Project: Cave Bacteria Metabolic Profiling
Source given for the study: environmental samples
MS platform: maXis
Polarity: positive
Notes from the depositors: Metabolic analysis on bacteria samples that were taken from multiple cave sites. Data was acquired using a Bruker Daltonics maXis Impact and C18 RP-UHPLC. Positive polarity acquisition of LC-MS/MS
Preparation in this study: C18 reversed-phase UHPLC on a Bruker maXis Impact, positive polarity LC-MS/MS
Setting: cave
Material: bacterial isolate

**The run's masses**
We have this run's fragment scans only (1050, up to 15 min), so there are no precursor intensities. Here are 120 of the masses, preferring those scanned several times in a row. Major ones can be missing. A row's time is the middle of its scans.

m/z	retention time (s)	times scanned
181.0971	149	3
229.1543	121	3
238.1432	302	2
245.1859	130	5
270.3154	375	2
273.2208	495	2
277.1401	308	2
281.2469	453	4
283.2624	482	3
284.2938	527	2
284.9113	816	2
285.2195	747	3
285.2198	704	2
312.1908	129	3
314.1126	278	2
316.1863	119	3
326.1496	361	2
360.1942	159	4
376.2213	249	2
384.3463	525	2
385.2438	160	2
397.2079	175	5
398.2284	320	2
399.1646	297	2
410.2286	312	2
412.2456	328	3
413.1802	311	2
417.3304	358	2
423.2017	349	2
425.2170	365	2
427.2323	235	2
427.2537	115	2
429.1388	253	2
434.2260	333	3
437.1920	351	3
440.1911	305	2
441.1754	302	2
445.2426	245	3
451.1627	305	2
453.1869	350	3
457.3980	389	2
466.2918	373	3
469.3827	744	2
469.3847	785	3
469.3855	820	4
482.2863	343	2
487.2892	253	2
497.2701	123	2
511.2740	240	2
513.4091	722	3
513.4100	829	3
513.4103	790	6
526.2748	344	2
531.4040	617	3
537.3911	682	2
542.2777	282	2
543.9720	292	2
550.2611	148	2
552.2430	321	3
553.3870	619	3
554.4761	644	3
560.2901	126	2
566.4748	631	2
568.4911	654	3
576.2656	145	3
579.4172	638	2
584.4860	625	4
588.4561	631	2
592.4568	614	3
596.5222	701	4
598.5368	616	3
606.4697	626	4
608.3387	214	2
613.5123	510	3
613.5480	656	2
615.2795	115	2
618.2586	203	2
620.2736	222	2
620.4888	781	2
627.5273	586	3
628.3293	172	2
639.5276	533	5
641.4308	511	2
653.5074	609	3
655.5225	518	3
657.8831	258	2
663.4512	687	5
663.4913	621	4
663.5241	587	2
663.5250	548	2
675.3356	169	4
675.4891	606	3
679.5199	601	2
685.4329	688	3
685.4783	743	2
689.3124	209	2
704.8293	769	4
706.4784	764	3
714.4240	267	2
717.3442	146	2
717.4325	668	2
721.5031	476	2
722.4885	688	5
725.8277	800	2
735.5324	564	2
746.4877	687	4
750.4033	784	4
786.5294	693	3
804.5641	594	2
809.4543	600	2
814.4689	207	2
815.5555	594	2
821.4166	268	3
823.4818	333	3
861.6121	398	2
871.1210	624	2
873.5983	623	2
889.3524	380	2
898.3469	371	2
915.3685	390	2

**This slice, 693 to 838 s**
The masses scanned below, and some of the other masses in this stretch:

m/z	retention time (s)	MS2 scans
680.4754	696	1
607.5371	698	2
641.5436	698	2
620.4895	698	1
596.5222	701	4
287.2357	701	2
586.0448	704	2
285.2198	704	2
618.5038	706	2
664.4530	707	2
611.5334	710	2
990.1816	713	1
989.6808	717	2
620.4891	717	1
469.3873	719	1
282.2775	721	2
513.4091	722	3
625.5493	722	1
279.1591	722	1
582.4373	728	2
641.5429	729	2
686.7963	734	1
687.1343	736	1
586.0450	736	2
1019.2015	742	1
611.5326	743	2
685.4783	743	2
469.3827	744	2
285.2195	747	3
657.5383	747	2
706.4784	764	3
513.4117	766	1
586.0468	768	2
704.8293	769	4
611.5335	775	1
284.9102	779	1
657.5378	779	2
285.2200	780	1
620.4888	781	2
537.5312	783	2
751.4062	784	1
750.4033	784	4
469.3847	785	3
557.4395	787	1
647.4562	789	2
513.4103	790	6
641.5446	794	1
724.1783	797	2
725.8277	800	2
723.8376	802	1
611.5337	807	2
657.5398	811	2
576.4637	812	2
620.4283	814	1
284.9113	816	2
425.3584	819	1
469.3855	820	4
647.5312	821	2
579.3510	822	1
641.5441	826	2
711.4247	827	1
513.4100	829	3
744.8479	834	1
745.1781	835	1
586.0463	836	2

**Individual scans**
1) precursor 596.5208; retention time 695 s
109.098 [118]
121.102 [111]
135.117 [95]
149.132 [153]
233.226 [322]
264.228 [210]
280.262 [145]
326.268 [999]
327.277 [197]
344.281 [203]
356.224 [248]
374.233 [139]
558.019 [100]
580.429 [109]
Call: Ion C36H70NO5+, likely [M+H]+ of C36H69NO5; structure open. Confidence 0.93. Likely class: Carboxylic acids and derivatives. A better scan would help confirm this.
Fragment ions: 121.102 C9H13+; 135.117 C10H15+; 149.132 C11H17+; 233.226 C17H29+; 280.262 C18H34NO+; 326.268 C19H36NO3+; 344.281 C19H38NO4+
Candidates for C36H69NO5 [M+H]+, with the chance of each: 0.26 CC(C)CCCCCCCCCCCCCC(=O)OC(CCCCCCCCCCCC(C)C)CC(=O)NCC(=O)O; 0.05 2-(9-heptadecanoyloxyheptadecanoylamino)acetic acid, CCCCCCCCCCCCCCCCC(=O)OC(CCCCCCCC)CCCCCCCC(=O)NCC(=O)O; 0.69 other

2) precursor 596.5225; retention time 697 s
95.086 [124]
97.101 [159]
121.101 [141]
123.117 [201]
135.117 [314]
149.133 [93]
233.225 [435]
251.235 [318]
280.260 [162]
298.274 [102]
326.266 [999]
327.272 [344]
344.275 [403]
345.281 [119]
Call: [M+H]+ of C36H69NO5; a weak lead is CC(C)CCCCCCCCCCCCCC(=O)OC(CCCCCCCCCCCC(C)C)CC(=O)NCC(=O)O or something close to it. Confidence 0.51. Likely class: Carboxylic acids and derivatives.
Fragment ions: 95.086 C7H11+; 97.101 C7H13+; 121.101 C9H13+; 123.117 C9H15+; 135.117 C10H15+; 149.133 C11H17+; 233.225 C17H29+; 251.235 C17H31O+; 280.260 C18H34NO+; 298.274 C18H36NO2+; 326.266 C19H36NO3+
Candidates for C36H69NO5 [M+H]+, with the chance of each: 0.29 CC(C)CCCCCCCCCCCCCC(=O)OC(CCCCCCCCCCCC(C)C)CC(=O)NCC(=O)O; 0.05 2-(9-heptadecanoyloxyheptadecanoylamino)acetic acid, CCCCCCCCCCCCCCCCC(=O)OC(CCCCCCCC)CCCCCCCC(=O)NCC(=O)O; 0.66 other

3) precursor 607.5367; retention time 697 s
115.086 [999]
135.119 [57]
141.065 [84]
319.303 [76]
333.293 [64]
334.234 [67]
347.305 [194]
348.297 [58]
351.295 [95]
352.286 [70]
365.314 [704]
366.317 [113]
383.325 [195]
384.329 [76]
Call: Ion C37H71N2O4+, likely [M+H-H2O]+ of C37H72N2O5; structure open. Confidence 0.86. Likely class: Carboxylic acids and derivatives.
Fragment ions: 115.086 C5H11N2O+; 141.065 C6H9N2O2+; 319.303 C22H39O+; 333.293 C21H37N2O+; 347.305 C22H39N2O+; 352.286 C21H38NO3+; 365.314 C22H41N2O2+; 383.325 C22H43N2O3+
Candidates for C37H72N2O5 [M+H-H2O]+, with the chance of each: 0.13 Ornithine-containing lipid, CC(C)CCCCCCCCCCCC(=O)OC(CCCCCCCCCCCC(C)C)CC(=O)NC(CCCN)C(=O)O; 0.87 other

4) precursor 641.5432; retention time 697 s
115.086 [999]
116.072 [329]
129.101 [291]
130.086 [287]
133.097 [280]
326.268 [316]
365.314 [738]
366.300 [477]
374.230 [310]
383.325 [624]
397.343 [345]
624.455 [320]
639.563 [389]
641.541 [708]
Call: Ion C37H73N2O6+, likely [M+H]+ of C37H72N2O6; structure open. A better scan would help confirm this. Confidence 0.77.
Fragment ions: 115.086 C5H11N2O+; 116.072 C5H10NO2+; 129.101 C6H13N2O+; 130.086 C6H12NO2+; 133.097 C5H13N2O2+; 326.268 C19H36NO3+; 365.314 C22H41N2O2+; 366.300 C22H40NO3+; 383.325 C22H43N2O3+; 397.343 C23H45N2O3+; 641.541 precursor
Candidates for C37H72N2O6 [M+H]+, with the chance of each: 0.08 CC(C)CCCCCCCCCCCC(CC(=O)NC(CCCN)C(=O)O)OC(=O)CC(O)CCCCCCCCCC(C)C (in silico); 0.03 CC(C)CCCCCCCCCCCC(O)CC(=O)NC(CCCN)C(=O)OC(CCCCCCCCCC(C)C)CC(=O)O (in silico); 0.89 other

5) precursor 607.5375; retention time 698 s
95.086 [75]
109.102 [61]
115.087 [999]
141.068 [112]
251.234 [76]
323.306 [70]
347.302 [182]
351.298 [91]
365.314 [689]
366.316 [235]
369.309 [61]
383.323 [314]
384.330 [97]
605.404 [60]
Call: Ion C37H71N2O4+, likely [M+H-H2O]+ of C37H72N2O5; structure open. Confidence 0.86. Likely class: Carboxylic acids and derivatives.
Fragment ions: 95.086 C7H11+; 109.102 C8H13+; 115.087 C5H11N2O+; 141.068 C11H9+; 323.306 C20H39N2O+; 351.298 C21H39N2O2+; 365.314 C22H41N2O2+; 369.309 C21H41N2O3+; 383.323 C22H43N2O3+
Candidates for C37H72N2O5 [M+H-H2O]+, with the chance of each: 0.13 Ornithine-containing lipid, CC(C)CCCCCCCCCCCC(=O)OC(CCCCCCCCCCCC(C)C)CC(=O)NC(CCCN)C(=O)O; 0.87 other

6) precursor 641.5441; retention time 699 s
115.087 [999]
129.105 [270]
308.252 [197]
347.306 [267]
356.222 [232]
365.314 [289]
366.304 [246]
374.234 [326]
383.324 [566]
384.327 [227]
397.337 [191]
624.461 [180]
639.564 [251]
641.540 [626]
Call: Ion C37H73N2O6+, likely [M+H]+ of C37H72N2O6; structure open. Confidence 0.80.
Fragment ions: 115.087 C5H11N2O+; 347.306 C22H39N2O+; 365.314 C22H41N2O2+; 366.304 C22H40NO3+; 383.324 C22H43N2O3+; 641.540 precursor
Candidates for C37H72N2O6 [M+H]+, with the chance of each: 0.10 CC(C)CCCCCCCCCCCC(CC(=O)NC(CCCN)C(=O)O)OC(=O)CC(O)CCCCCCCCCC(C)C (in silico); 0.04 CC(C)CCCCCCCCCCCC(O)CC(=O)NC(CCCN)C(=O)OC(CCCCCCCCCC(C)C)CC(=O)O (in silico); 0.86 other

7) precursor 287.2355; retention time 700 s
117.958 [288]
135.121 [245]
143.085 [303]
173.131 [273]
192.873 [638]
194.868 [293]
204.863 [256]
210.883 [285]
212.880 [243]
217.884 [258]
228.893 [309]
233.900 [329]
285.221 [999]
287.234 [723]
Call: Ion formula probably C20H31O+. Some main peaks are unassigned, so the spectrum may be mixed.

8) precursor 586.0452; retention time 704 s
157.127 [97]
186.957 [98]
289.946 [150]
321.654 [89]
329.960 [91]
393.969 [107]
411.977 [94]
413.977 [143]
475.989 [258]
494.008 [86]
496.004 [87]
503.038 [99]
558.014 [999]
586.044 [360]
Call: Mass differences fit C2H4 to 558.014.

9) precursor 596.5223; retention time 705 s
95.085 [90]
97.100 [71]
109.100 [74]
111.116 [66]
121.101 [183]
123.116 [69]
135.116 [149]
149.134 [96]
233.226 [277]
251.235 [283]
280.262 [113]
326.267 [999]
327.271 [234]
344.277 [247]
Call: [M+H]+ of C36H69NO5; a weak lead is CC(C)CCCCCCCCCCCCCC(=O)OC(CCCCCCCCCCCC(C)C)CC(=O)NCC(=O)O or something close to it. Confidence 0.51. Likely class: Carboxylic acids and derivatives.
Fragment ions: 95.085 C7H11+; 97.100 C7H13+; 109.100 C8H13+; 111.116 C8H15+; 121.101 C9H13+; 123.116 C9H15+; 135.116 C10H15+; 149.134 C11H17+; 233.226 C17H29+; 251.235 C17H31O+; 280.262 C18H34NO+; 326.267 C19H36NO3+; 344.277 C19H38NO4+
Candidates for C36H69NO5 [M+H]+, with the chance of each: 0.29 CC(C)CCCCCCCCCCCCCC(=O)OC(CCCCCCCCCCCC(C)C)CC(=O)NCC(=O)O; 0.05 2-(9-heptadecanoyloxyheptadecanoylamino)acetic acid, CCCCCCCCCCCCCCCCC(=O)OC(CCCCCCCC)CCCCCCCC(=O)NCC(=O)O; 0.66 other

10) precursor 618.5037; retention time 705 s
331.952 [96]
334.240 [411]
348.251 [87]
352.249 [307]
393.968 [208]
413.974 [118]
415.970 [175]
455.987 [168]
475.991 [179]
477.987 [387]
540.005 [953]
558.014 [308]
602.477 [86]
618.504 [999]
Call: Composition C36H69NNaO5+; not identified further. This ion alone may not settle the call. Some main peaks are unassigned, so the spectrum may be mixed.

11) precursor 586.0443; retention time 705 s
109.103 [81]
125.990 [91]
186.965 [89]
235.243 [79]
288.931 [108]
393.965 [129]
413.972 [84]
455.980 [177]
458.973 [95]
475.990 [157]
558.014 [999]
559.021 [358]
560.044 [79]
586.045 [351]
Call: Mass differences fit C2H4 to 558.014. Tentative formulas, best first: C15H23N3NaO16P2+, score 0.09.

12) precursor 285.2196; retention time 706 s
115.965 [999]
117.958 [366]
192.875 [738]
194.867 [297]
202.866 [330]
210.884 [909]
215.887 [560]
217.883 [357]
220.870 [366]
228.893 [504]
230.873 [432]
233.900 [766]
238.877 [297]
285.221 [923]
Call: No confident match or formula.

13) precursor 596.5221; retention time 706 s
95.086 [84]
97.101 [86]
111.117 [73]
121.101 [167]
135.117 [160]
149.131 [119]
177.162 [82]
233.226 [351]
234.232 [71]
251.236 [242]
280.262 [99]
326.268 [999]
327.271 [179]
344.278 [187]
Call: [M+H]+ of C36H69NO5; a weak lead is CC(C)CCCCCCCCCCCCCC(=O)OC(CCCCCCCCCCCC(C)C)CC(=O)NCC(=O)O or something close to it. Confidence 0.51. Likely class: Carboxylic acids and derivatives.
Fragment ions: 95.086 C7H11+; 97.101 C7H13+; 111.117 C8H15+; 121.101 C9H13+; 135.117 C10H15+; 149.131 C11H17+; 233.226 C17H29+; 251.236 C17H31O+; 280.262 C18H34NO+; 326.268 C19H36NO3+; 344.278 C19H38NO4+
Candidates for C36H69NO5 [M+H]+, with the chance of each: 0.29 CC(C)CCCCCCCCCCCCCC(=O)OC(CCCCCCCCCCCC(C)C)CC(=O)NCC(=O)O; 0.05 2-(9-heptadecanoyloxyheptadecanoylamino)acetic acid, CCCCCCCCCCCCCCCCC(=O)OC(CCCCCCCC)CCCCCCCC(=O)NCC(=O)O; 0.66 other

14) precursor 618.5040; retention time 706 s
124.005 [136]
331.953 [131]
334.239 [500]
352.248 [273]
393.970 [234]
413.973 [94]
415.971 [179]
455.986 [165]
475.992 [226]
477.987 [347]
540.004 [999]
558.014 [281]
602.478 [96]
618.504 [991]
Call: Composition C36H69NNaO5+; not identified further. This ion alone may not settle the call. Some main peaks are unassigned, so the spectrum may be mixed.

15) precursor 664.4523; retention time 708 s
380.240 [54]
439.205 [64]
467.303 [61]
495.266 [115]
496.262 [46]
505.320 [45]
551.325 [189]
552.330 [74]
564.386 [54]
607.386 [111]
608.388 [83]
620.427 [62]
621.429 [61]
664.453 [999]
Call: Mass differences fit C4H8 to 608.388.

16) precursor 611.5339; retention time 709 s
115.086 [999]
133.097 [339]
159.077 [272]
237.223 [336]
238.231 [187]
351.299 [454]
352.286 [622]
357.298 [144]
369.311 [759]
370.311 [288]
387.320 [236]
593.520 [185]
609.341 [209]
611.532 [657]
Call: Ion C36H71N2O5+, likely [M+H]+ of C36H70N2O5; structure open. Confidence 0.99. Likely class: Carboxylic acids and derivatives.
Fragment ions: 115.086 C5H11N2O+; 133.097 C5H13N2O2+; 159.077 C6H11N2O3+; 237.223 C16H29O+; 351.299 C21H39N2O2+; 352.286 C21H38NO3+; 357.298 C21H41O4+; 369.311 C21H41N2O3+; 387.320 C21H43N2O4+; 593.520 C36H69N2O4+ (loss of H2O); 611.532 precursor
Candidates for C36H70N2O5 [M+H]+, with the chance of each: 0.08 CCCCCCCCCCCCCC(CC(=O)NC(CCCN)C(=O)O)OC(=O)CCCCCCCCCCCC(C)C (in silico); 0.04 CCCCCCCCCCCCCCC(=O)OC(CCCCCCCCCCCCC)CC(=O)NC(CCCN)C(=O)O (in silico); 0.03 NAOrn 15:0/16:0, CCCCCCCCCCCCCCC(=O)OC(CCCCCCCC)CCCCCCC(=O)NC(CCCN)C(=O)O; 0.03 CC(C)CCCCCCCCCCCC(=O)OC(CCCCCCCCCCC(C)C)CC(=O)NC(CCCN)C(=O)O (in silico); 0.82 other

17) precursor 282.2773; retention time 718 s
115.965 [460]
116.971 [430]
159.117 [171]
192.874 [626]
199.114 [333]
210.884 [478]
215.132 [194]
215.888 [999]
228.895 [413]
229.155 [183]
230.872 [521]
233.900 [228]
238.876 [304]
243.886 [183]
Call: Not annotated.

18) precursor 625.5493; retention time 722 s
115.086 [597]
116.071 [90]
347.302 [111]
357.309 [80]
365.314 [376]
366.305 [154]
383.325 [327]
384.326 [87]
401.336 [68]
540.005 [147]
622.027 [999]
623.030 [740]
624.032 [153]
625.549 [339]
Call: Composition C37H73N2O5+; not identified further. Some main peaks are unassigned, so the spectrum may be mixed.

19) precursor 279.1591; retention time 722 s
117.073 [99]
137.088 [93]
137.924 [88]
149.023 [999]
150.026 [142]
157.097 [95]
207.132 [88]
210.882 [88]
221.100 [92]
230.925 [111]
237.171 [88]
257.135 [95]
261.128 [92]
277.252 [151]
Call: Composition C16H23O4+; not identified further. Confidence 0.95. Likely class: Benzene and substituted derivatives.
Fragment ions: 149.023 C8H5O3+
Candidates for C16H22O4 [M+H]+, with the chance of each: 0.10 Dibutyl phthalate, CCCCOC(=O)c1ccccc1C(=O)OCCCC; 0.05 Octyl hydrogen phthalate, CCCCCCCCOC(=O)c1ccccc1C(=O)O; 0.85 other

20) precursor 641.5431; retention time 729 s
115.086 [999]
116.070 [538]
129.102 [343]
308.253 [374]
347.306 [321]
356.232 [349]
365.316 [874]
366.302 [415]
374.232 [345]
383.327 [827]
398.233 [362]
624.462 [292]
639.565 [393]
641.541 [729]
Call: Ion C37H73N2O6+, likely [M+H]+ of C37H72N2O6; structure open. Confidence 0.80.
Fragment ions: 115.086 C5H11N2O+; 116.070 C5H10NO2+; 129.102 C6H13N2O+; 347.306 C22H39N2O+; 365.316 C22H41N2O2+; 366.302 C22H40NO3+; 383.327 C22H43N2O3+; 641.541 precursor
Candidates for C37H72N2O6 [M+H]+, with the chance of each: 0.10 CC(C)CCCCCCCCCCCC(CC(=O)NC(CCCN)C(=O)O)OC(=O)CC(O)CCCCCCCCCC(C)C (in silico); 0.04 CC(C)CCCCCCCCCCCC(O)CC(=O)NC(CCCN)C(=O)OC(CCCCCCCCCC(C)C)CC(=O)O (in silico); 0.86 other

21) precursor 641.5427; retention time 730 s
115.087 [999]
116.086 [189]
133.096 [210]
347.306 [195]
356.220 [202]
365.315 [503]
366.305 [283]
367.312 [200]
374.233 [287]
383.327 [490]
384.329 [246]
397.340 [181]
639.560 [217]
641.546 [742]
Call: Ion C37H73N2O6+, likely [M+H]+ of C37H72N2O6; structure open. Confidence 0.79.
Fragment ions: 115.087 C5H11N2O+; 133.096 C5H13N2O2+; 347.306 C22H39N2O+; 365.315 C22H41N2O2+; 383.327 C22H43N2O3+; 397.340 C23H45N2O3+; 641.546 precursor
Candidates for C37H72N2O6 [M+H]+, with the chance of each: 0.10 CC(C)CCCCCCCCCCCC(CC(=O)NC(CCCN)C(=O)O)OC(=O)CC(O)CCCCCCCCCC(C)C (in silico); 0.04 CC(C)CCCCCCCCCCCC(O)CC(=O)NC(CCCN)C(=O)OC(CCCCCCCCCC(C)C)CC(=O)O (in silico); 0.86 other

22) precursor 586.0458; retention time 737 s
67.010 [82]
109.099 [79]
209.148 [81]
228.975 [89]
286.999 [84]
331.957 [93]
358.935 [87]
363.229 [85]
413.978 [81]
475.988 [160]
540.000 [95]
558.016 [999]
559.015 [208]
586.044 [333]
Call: Mass differences fit C2H4 to 558.016. Tentative formulas, best first: C15H23N3NaO16P2+, score 0.23.

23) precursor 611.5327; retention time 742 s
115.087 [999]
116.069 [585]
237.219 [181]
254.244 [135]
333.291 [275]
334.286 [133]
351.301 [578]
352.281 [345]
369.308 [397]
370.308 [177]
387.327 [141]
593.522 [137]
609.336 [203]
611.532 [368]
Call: [M+H]+ of C36H70N2O5; probably NAOrn 15:0/16:0, CCCCCCCCCCCCCCC(=O)OC(CCCCCCCC)CCCCCCC(=O)NC(CCCN)C(=O)O or a near isomer. Confidence 0.75. Likely class: Carboxylic acids and derivatives.
Fragment ions: 115.087 C5H11N2O+; 116.069 C5H10NO2+; 237.219 C16H29O+; 333.291 C21H37N2O+; 351.301 C21H39N2O2+; 352.281 C21H38NO3+; 369.308 C21H41N2O3+; 593.522 C36H69N2O4+ (loss of H2O); 611.532 precursor

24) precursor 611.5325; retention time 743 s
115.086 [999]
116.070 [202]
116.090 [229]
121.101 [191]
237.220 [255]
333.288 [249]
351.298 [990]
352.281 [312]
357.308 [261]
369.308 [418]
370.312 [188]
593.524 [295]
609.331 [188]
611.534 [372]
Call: Ion C36H71N2O5+, likely [M+H]+ of C36H70N2O5; structure open. Confidence 0.94. Likely class: Carboxylic acids and derivatives.
Fragment ions: 115.086 C5H11N2O+; 116.070 C5H10NO2+; 121.101 C9H13+; 237.220 C16H29O+; 351.298 C21H39N2O2+; 352.281 C21H38NO3+; 357.308 C20H41N2O3+; 369.308 C21H41N2O3+; 593.524 C36H69N2O4+ (loss of H2O); 611.534 precursor
Candidates for C36H70N2O5 [M+H]+, with the chance of each: 0.08 CCCCCCCCCCCCCC(CC(=O)NC(CCCN)C(=O)O)OC(=O)CCCCCCCCCCCC(C)C (in silico); 0.03 CCCCCCCCCCCCCCC(=O)OC(CCCCCCCCCCCCC)CC(=O)NC(CCCN)C(=O)O (in silico); 0.03 CC(C)CCCCCCCCCCCC(=O)OC(CCCCCCCCCCC(C)C)CC(=O)NC(CCCN)C(=O)O (in silico); 0.86 other

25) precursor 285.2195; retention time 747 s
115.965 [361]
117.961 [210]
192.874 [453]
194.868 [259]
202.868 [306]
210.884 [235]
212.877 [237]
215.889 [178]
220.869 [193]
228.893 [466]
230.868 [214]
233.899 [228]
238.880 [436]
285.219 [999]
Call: No confident match or formula.

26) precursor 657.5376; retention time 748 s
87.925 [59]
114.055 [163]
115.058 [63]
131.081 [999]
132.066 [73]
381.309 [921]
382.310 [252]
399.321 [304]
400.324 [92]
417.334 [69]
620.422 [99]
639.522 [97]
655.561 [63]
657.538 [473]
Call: Ion formula probably C37H73N2O7+. Confidence 0.81.
Fragment ions: 114.055 C5H8NO2+; 131.081 C5H11N2O2+; 132.066 C5H10NO3+; 381.309 C22H41N2O3+; 399.321 C22H43N2O4+; 417.334 C22H45N2O5+; 657.538 precursor

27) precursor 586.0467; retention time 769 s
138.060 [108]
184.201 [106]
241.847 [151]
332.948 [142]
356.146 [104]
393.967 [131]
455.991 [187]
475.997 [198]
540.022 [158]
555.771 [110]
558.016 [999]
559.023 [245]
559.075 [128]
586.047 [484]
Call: Mass differences fit C2H4 to 558.016. Tentative formulas, best first: C15H23N3NaO16P2+, score 0.12.

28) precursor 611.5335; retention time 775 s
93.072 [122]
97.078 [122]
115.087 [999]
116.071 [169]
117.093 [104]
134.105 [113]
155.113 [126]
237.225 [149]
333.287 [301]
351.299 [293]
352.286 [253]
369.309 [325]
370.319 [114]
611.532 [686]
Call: Ion formula probably C36H71N2O5+. Confidence 0.65. Likely class: Carboxylic acids and derivatives.
Fragment ions: 93.072 C7H9+; 97.078 C5H9N2+; 115.087 C5H11N2O+; 116.071 C5H10NO2+; 351.299 C21H39N2O2+; 352.286 C21H38NO3+; 369.309 C21H41N2O3+; 611.532 precursor
Candidates for C36H70N2O5 [M+H]+, with the chance of each: 0.10 5-amino-2-(9-decanoyloxyhenicosanoylamino)pentanoic acid, CCCCCCCCCCCCC(CCCCCCCC(=O)NC(CCCN)C(=O)O)OC(=O)CCCCCCCCC; 0.07 NAOrn 15:0/16:0, CCCCCCCCCCCCCCC(=O)OC(CCCCCCCC)CCCCCCC(=O)NC(CCCN)C(=O)O; 0.05 5-amino-2-(9-undecanoyloxyicosanoylamino)pentanoic acid, CCCCCCCCCCCC(CCCCCCCC(=O)NC(CCCN)C(=O)O)OC(=O)CCCCCCCCCC; 0.05 5-amino-2-(9-dodecanoyloxynonadecanoylamino)pentanoic acid, CCCCCCCCCCCC(=O)OC(CCCCCCCCCC)CCCCCCCC(=O)NC(CCCN)C(=O)O; 0.04 5-amino-2-(9-tridecanoyloxyoctadecanoylamino)pentanoic acid, CCCCCCCCCCCCC(=O)OC(CCCCCCCCC)CCCCCCCC(=O)NC(CCCN)C(=O)O; 0.69 other

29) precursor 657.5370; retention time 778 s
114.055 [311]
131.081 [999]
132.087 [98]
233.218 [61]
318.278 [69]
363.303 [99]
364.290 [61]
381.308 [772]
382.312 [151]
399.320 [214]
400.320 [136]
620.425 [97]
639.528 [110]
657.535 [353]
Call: Ion formula probably C37H73N2O7+. Confidence 0.81.
Fragment ions: 114.055 C5H8NO2+; 131.081 C5H11N2O2+; 318.278 C21H36NO+; 381.308 C22H41N2O3+; 399.320 C22H43N2O4+; 639.528 C37H71N2O6+ (loss of H2O); 657.535 precursor

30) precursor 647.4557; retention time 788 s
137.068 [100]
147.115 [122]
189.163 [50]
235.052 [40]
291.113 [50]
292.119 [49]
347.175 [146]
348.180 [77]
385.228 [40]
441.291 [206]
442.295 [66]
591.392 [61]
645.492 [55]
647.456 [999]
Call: Ion C42H64O3P+, likely [M+H]+ of C42H63O3P; structure open. Confidence 0.92. Likely class: Benzene and substituted derivatives. A better scan would help confirm this.
Fragment ions: 147.115 C11H15+; 189.163 C14H21+; 291.113 C16H20O3P+; 347.175 C20H28O3P+; 591.392 C38H56O3P+ (loss of C4H8); 647.456 precursor
Candidates for C42H63O3P [M+H]+, with the chance of each: 0.24 Irgafos 168, CC(C)(C)c1ccc(OP(Oc2ccc(C(C)(C)C)cc2C(C)(C)C)Oc2ccc(C(C)(C)C)cc2C(C)(C)C)c(C(C)(C)C)c1; 0.05 tris(3,5-ditert-butylphenyl) phosphite, CC(C)(C)c1cc(OP(Oc2cc(C(C)(C)C)cc(C(C)(C)C)c2)Oc2cc(C(C)(C)C)cc(C(C)(C)C)c2)cc(C(C)(C)C)c1; 0.71 other

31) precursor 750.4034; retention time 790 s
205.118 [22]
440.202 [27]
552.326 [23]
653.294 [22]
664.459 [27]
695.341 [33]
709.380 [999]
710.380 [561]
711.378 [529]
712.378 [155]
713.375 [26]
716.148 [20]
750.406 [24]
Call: Tentative formulas, best first: C46H56NO8+, score 0.16.

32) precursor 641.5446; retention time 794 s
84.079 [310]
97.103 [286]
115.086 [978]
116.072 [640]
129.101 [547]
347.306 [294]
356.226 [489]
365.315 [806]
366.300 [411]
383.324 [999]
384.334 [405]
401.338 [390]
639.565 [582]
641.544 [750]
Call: Ion C37H73N2O6+, likely [M+H]+ of C37H72N2O6; structure open. Confidence 0.79.
Fragment ions: 84.079 C5H10N+; 115.086 C5H11N2O+; 116.072 C5H10NO2+; 129.101 C6H13N2O+; 347.306 C22H39N2O+; 365.315 C22H41N2O2+; 366.300 C22H40NO3+; 383.324 C22H43N2O3+; 401.338 C22H45N2O4+; 641.544 precursor
Candidates for C37H72N2O6 [M+H]+, with the chance of each: 0.10 CC(C)CCCCCCCCCCCC(CC(=O)NC(CCCN)C(=O)O)OC(=O)CC(O)CCCCCCCCCC(C)C (in silico); 0.04 CC(C)CCCCCCCCCCCC(O)CC(=O)NC(CCCN)C(=O)OC(CCCCCCCCCC(C)C)CC(=O)O (in silico); 0.86 other

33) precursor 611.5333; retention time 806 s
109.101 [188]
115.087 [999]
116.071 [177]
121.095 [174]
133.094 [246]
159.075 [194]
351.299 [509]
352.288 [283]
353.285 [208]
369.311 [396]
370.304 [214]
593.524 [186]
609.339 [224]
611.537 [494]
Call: [M+H]+ of C36H70N2O5; a weak lead is NAOrn 15:0/16:0, CCCCCCCCCCCCCCC(=O)OC(CCCCCCCC)CCCCCCC(=O)NC(CCCN)C(=O)O or something close to it. Confidence 0.65. Likely class: Carboxylic acids and derivatives.
Fragment ions: 109.101 C8H13+; 115.087 C5H11N2O+; 116.071 C5H10NO2+; 121.095 C4H13N2O2+; 159.075 C6H11N2O3+; 351.299 C21H39N2O2+; 352.288 C21H38NO3+; 369.311 C21H41N2O3+; 593.524 C36H69N2O4+ (loss of H2O); 611.537 precursor
Candidates for C36H70N2O5 [M+H]+, with the chance of each: 0.04 5-amino-2-(7-henicosanoyloxydecanoylamino)pentanoic acid, CCCCCCCCCCCCCCCCCCCCC(=O)OC(CCC)CCCCCC(=O)NC(CCCN)C(=O)O; 0.04 NAOrn 15:0/16:0, CCCCCCCCCCCCCCC(=O)OC(CCCCCCCC)CCCCCCC(=O)NC(CCCN)C(=O)O; 0.03 5-amino-2-(9-dodecanoyloxynonadecanoylamino)pentanoic acid, CCCCCCCCCCCC(=O)OC(CCCCCCCCCC)CCCCCCCC(=O)NC(CCCN)C(=O)O; 0.89 other

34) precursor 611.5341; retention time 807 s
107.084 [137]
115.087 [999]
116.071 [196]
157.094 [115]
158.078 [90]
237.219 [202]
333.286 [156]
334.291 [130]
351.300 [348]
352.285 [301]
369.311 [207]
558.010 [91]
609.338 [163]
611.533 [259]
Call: Ion C36H71N2O5+, likely [M+H]+ of C36H70N2O5; structure open. Confidence 0.78. Likely class: Carboxylic acids and derivatives.
Fragment ions: 107.084 C8H11+; 115.087 C5H11N2O+; 116.071 C5H10NO2+; 237.219 C16H29O+; 334.291 C18H40NO4+; 351.300 C21H39N2O2+; 352.285 C21H38NO3+; 369.311 C21H41N2O3+; 611.533 precursor
Candidates for C36H70N2O5 [M+H]+, with the chance of each: 0.14 CCCCCCCCCCCCCCCCC(=O)OC(CCCCCC)CCCCCCC(=O)NC(CCCN)C(=O)O; 0.09 NAOrn 15:0/16:0, CCCCCCCCCCCCCCC(=O)OC(CCCCCCCC)CCCCCCC(=O)NC(CCCN)C(=O)O; 0.08 5-amino-2-(9-decanoyloxyhenicosanoylamino)pentanoic acid, CCCCCCCCCCCCC(CCCCCCCC(=O)NC(CCCN)C(=O)O)OC(=O)CCCCCCCCC; 0.06 5-amino-2-(9-undecanoyloxyicosanoylamino)pentanoic acid, CCCCCCCCCCCC(CCCCCCCC(=O)NC(CCCN)C(=O)O)OC(=O)CCCCCCCCCC; 0.06 5-amino-2-(9-dodecanoyloxynonadecanoylamino)pentanoic acid, CCCCCCCCCCCC(=O)OC(CCCCCCCCCC)CCCCCCCC(=O)NC(CCCN)C(=O)O; 0.57 other

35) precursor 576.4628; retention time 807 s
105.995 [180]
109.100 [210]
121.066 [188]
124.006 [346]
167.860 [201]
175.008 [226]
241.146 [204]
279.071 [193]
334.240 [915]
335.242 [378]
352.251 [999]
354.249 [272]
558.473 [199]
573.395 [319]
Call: [M+H]+ of C32H65NO5S; a weak lead is Sulfobacin B, CC(C)CCCCCCCCCCCC(=O)NC(CS(=O)(=O)O)C(O)CCCCCCCCCCCC(C)C or something close to it.

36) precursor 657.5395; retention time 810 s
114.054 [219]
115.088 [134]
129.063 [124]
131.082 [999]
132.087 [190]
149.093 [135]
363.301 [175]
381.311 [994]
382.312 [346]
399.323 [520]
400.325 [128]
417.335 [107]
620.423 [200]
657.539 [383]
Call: Ion formula probably C37H73N2O7+. Confidence 0.81.
Fragment ions: 114.054 C5H8NO2+; 115.088 C5H11N2O+; 131.082 C5H11N2O2+; 149.093 C5H13N2O3+; 381.311 C22H41N2O3+; 399.323 C22H43N2O4+; 417.335 C22H45N2O5+; 657.539 precursor

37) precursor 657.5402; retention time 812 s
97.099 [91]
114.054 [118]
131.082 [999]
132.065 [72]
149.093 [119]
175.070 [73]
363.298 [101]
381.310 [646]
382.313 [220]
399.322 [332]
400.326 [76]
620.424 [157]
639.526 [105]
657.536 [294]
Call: Ion formula probably C37H73N2O7+. Confidence 0.81.
Fragment ions: 97.099 C7H13+; 114.054 C5H8NO2+; 131.082 C5H11N2O2+; 132.065 C5H10NO3+; 149.093 C5H13N2O3+; 175.070 C6H11N2O4+; 381.310 C22H41N2O3+; 399.322 C22H43N2O4+; 639.526 C37H71N2O6+ (loss of H2O); 657.536 precursor

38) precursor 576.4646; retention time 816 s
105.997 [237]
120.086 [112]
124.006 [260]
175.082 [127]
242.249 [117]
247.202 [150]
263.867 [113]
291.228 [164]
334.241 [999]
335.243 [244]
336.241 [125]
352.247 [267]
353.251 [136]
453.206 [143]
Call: [M+H]+ of C32H65NO5S; a weak lead is Sulfobacin B, CC(C)CCCCCCCCCCCC(=O)NC(CS(=O)(=O)O)C(O)CCCCCCCCCCCC(C)C or something close to it. Confidence 0.53.
Fragment ions: 105.997 C2H4NO2S+; 124.006 C2H6NO3S+; 242.249 C15H32NO+; 334.241 C17H36NO3S+
Candidates for C32H65NO5S [M+H]+, with the chance of each: 0.43 Sulfobacin B, CC(C)CCCCCCCCCCCC(=O)NC(CS(=O)(=O)O)C(O)CCCCCCCCCCCC(C)C; 0.57 other

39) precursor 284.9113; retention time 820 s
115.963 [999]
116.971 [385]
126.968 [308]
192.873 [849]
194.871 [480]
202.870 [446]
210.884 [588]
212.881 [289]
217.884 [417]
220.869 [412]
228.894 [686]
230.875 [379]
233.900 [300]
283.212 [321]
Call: Likely inorganic or metal-containing ion. Confidence 0.80.

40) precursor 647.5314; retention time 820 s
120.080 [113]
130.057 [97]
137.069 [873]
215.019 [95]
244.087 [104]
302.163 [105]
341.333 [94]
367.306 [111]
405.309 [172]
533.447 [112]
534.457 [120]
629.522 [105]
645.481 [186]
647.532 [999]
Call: [M+Na]+ of C37H72N2O5; a weak lead is 5-amino-2-(9-undecanoyloxyhenicosanoylamino)pentanoic acid, CCCCCCCCCCCCC(CCCCCCCC(=O)NC(CCCN)C(=O)O)OC(=O)CCCCCCCCCC or something close to it. Confidence 0.52. Likely class: Carboxylic acids and derivatives. This ion alone may not settle the call.
Fragment ions: 405.309 C22H42N2NaO3+; 534.457 C33H60NO4+; 629.522 C37H70N2NaO4+ (loss of H2O); 647.532 precursor

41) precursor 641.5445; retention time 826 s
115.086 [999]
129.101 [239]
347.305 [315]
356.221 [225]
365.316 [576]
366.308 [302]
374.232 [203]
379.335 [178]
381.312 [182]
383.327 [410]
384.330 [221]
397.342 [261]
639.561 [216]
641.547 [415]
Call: Ion C37H73N2O6+, likely [M+H]+ of C37H72N2O6; structure open. Confidence 0.78.
Fragment ions: 115.086 C5H11N2O+; 129.101 C6H13N2O+; 347.305 C22H39N2O+; 365.316 C22H41N2O2+; 379.335 C23H43N2O2+; 381.312 C22H41N2O3+; 383.327 C22H43N2O3+; 397.342 C23H45N2O3+; 641.547 precursor
Candidates for C37H72N2O6 [M+H]+, with the chance of each: 0.10 CC(C)CCCCCCCCCCCC(CC(=O)NC(CCCN)C(=O)O)OC(=O)CC(O)CCCCCCCCCC(C)C (in silico); 0.04 CC(C)CCCCCCCCCCCC(O)CC(=O)NC(CCCN)C(=O)OC(CCCCCCCCCC(C)C)CC(=O)O (in silico); 0.86 other

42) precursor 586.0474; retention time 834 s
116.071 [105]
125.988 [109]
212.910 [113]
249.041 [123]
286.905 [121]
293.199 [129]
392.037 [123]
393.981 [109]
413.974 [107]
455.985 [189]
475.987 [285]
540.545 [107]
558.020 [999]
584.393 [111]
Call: Mass differences fit C2H4 to 558.020. Low-mass fragments fit 116.071 C5H10NO2+.

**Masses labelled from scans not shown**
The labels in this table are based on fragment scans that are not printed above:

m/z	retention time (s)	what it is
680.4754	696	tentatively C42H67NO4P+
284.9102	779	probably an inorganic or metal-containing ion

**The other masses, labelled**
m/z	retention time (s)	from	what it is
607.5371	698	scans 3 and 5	probably C37H72N2O5 [M+H-H2O]+
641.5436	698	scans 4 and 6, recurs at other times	probably C37H72N2O6 [M+H]+ (perhaps background, or a peak's tail)
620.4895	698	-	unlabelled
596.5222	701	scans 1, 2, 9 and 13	tentatively CC(C)CCCCCCCCCCCCCC(=O)OC(CCCCCCCCCCCC(C)C)CC(=O)NCC(=O)O or an isomer, C36H69NO5 [M+H]+
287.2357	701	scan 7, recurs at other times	tentatively C20H31O+ (the spectrum may be mixed) (perhaps background, or a peak's tail)
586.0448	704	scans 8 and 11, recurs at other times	unlabelled (perhaps background, or a peak's tail)
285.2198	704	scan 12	unlabelled
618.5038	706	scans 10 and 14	probably C36H69NNaO5+ (the spectrum may be mixed)
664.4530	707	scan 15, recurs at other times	unlabelled (perhaps background, or a peak's tail)
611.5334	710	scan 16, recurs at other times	probably C36H70N2O5 [M+H]+ (perhaps background, or a peak's tail)
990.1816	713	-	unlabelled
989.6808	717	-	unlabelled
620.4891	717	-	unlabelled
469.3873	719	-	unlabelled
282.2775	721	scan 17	unlabelled
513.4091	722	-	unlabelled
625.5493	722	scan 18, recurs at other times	probably C37H73N2O5+ (the spectrum may be mixed) (perhaps background, or a peak's tail)
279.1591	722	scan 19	C16H23O4+
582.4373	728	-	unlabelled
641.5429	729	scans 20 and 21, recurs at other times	probably C37H72N2O6 [M+H]+ (perhaps background, or a peak's tail)
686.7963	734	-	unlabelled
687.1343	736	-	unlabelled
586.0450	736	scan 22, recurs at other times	unlabelled (perhaps background, or a peak's tail)
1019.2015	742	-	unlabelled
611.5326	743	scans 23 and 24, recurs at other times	likely NAOrn 15:0/16:0 or an isomer, C36H70N2O5 [M+H]+ (perhaps background, or a peak's tail)
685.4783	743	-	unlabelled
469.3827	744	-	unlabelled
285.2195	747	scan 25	unlabelled
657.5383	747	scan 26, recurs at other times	tentatively C37H73N2O7+ (perhaps background, or a peak's tail)
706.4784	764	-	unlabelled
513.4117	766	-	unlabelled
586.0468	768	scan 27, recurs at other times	unlabelled (perhaps background, or a peak's tail)
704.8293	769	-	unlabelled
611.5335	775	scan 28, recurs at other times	tentatively C36H71N2O5+ (perhaps background, or a peak's tail)
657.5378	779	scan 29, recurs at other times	tentatively C37H73N2O7+ (perhaps background, or a peak's tail)
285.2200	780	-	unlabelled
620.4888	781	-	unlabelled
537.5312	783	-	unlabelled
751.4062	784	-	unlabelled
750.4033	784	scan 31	unlabelled
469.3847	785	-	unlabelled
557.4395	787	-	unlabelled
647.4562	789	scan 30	probably C42H63O3P [M+H]+
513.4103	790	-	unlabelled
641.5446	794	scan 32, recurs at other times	probably C37H72N2O6 [M+H]+ (perhaps background, or a peak's tail)
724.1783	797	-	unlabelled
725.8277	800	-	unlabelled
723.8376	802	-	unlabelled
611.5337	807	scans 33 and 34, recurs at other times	tentatively NAOrn 15:0/16:0 or an isomer, C36H70N2O5 [M+H]+ (perhaps background, or a peak's tail)
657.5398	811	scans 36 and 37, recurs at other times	tentatively C37H73N2O7+ (perhaps background, or a peak's tail)
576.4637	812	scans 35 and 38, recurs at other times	tentatively Sulfobacin B or an isomer, C32H65NO5S [M+H]+ (perhaps background, or a peak's tail)
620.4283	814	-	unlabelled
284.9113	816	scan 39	probably an inorganic or metal-containing ion
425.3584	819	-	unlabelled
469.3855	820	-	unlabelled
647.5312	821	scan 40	tentatively 5-amino-2-(9-undecanoyloxyhenicosanoylamino)pentanoic acid or an isomer, C37H72N2O5 [M+Na]+
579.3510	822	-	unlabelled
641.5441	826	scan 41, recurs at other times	probably C37H72N2O6 [M+H]+ (perhaps background, or a peak's tail)
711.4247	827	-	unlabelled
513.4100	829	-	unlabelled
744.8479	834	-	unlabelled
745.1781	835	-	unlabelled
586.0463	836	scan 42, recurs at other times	unlabelled (perhaps background, or a peak's tail)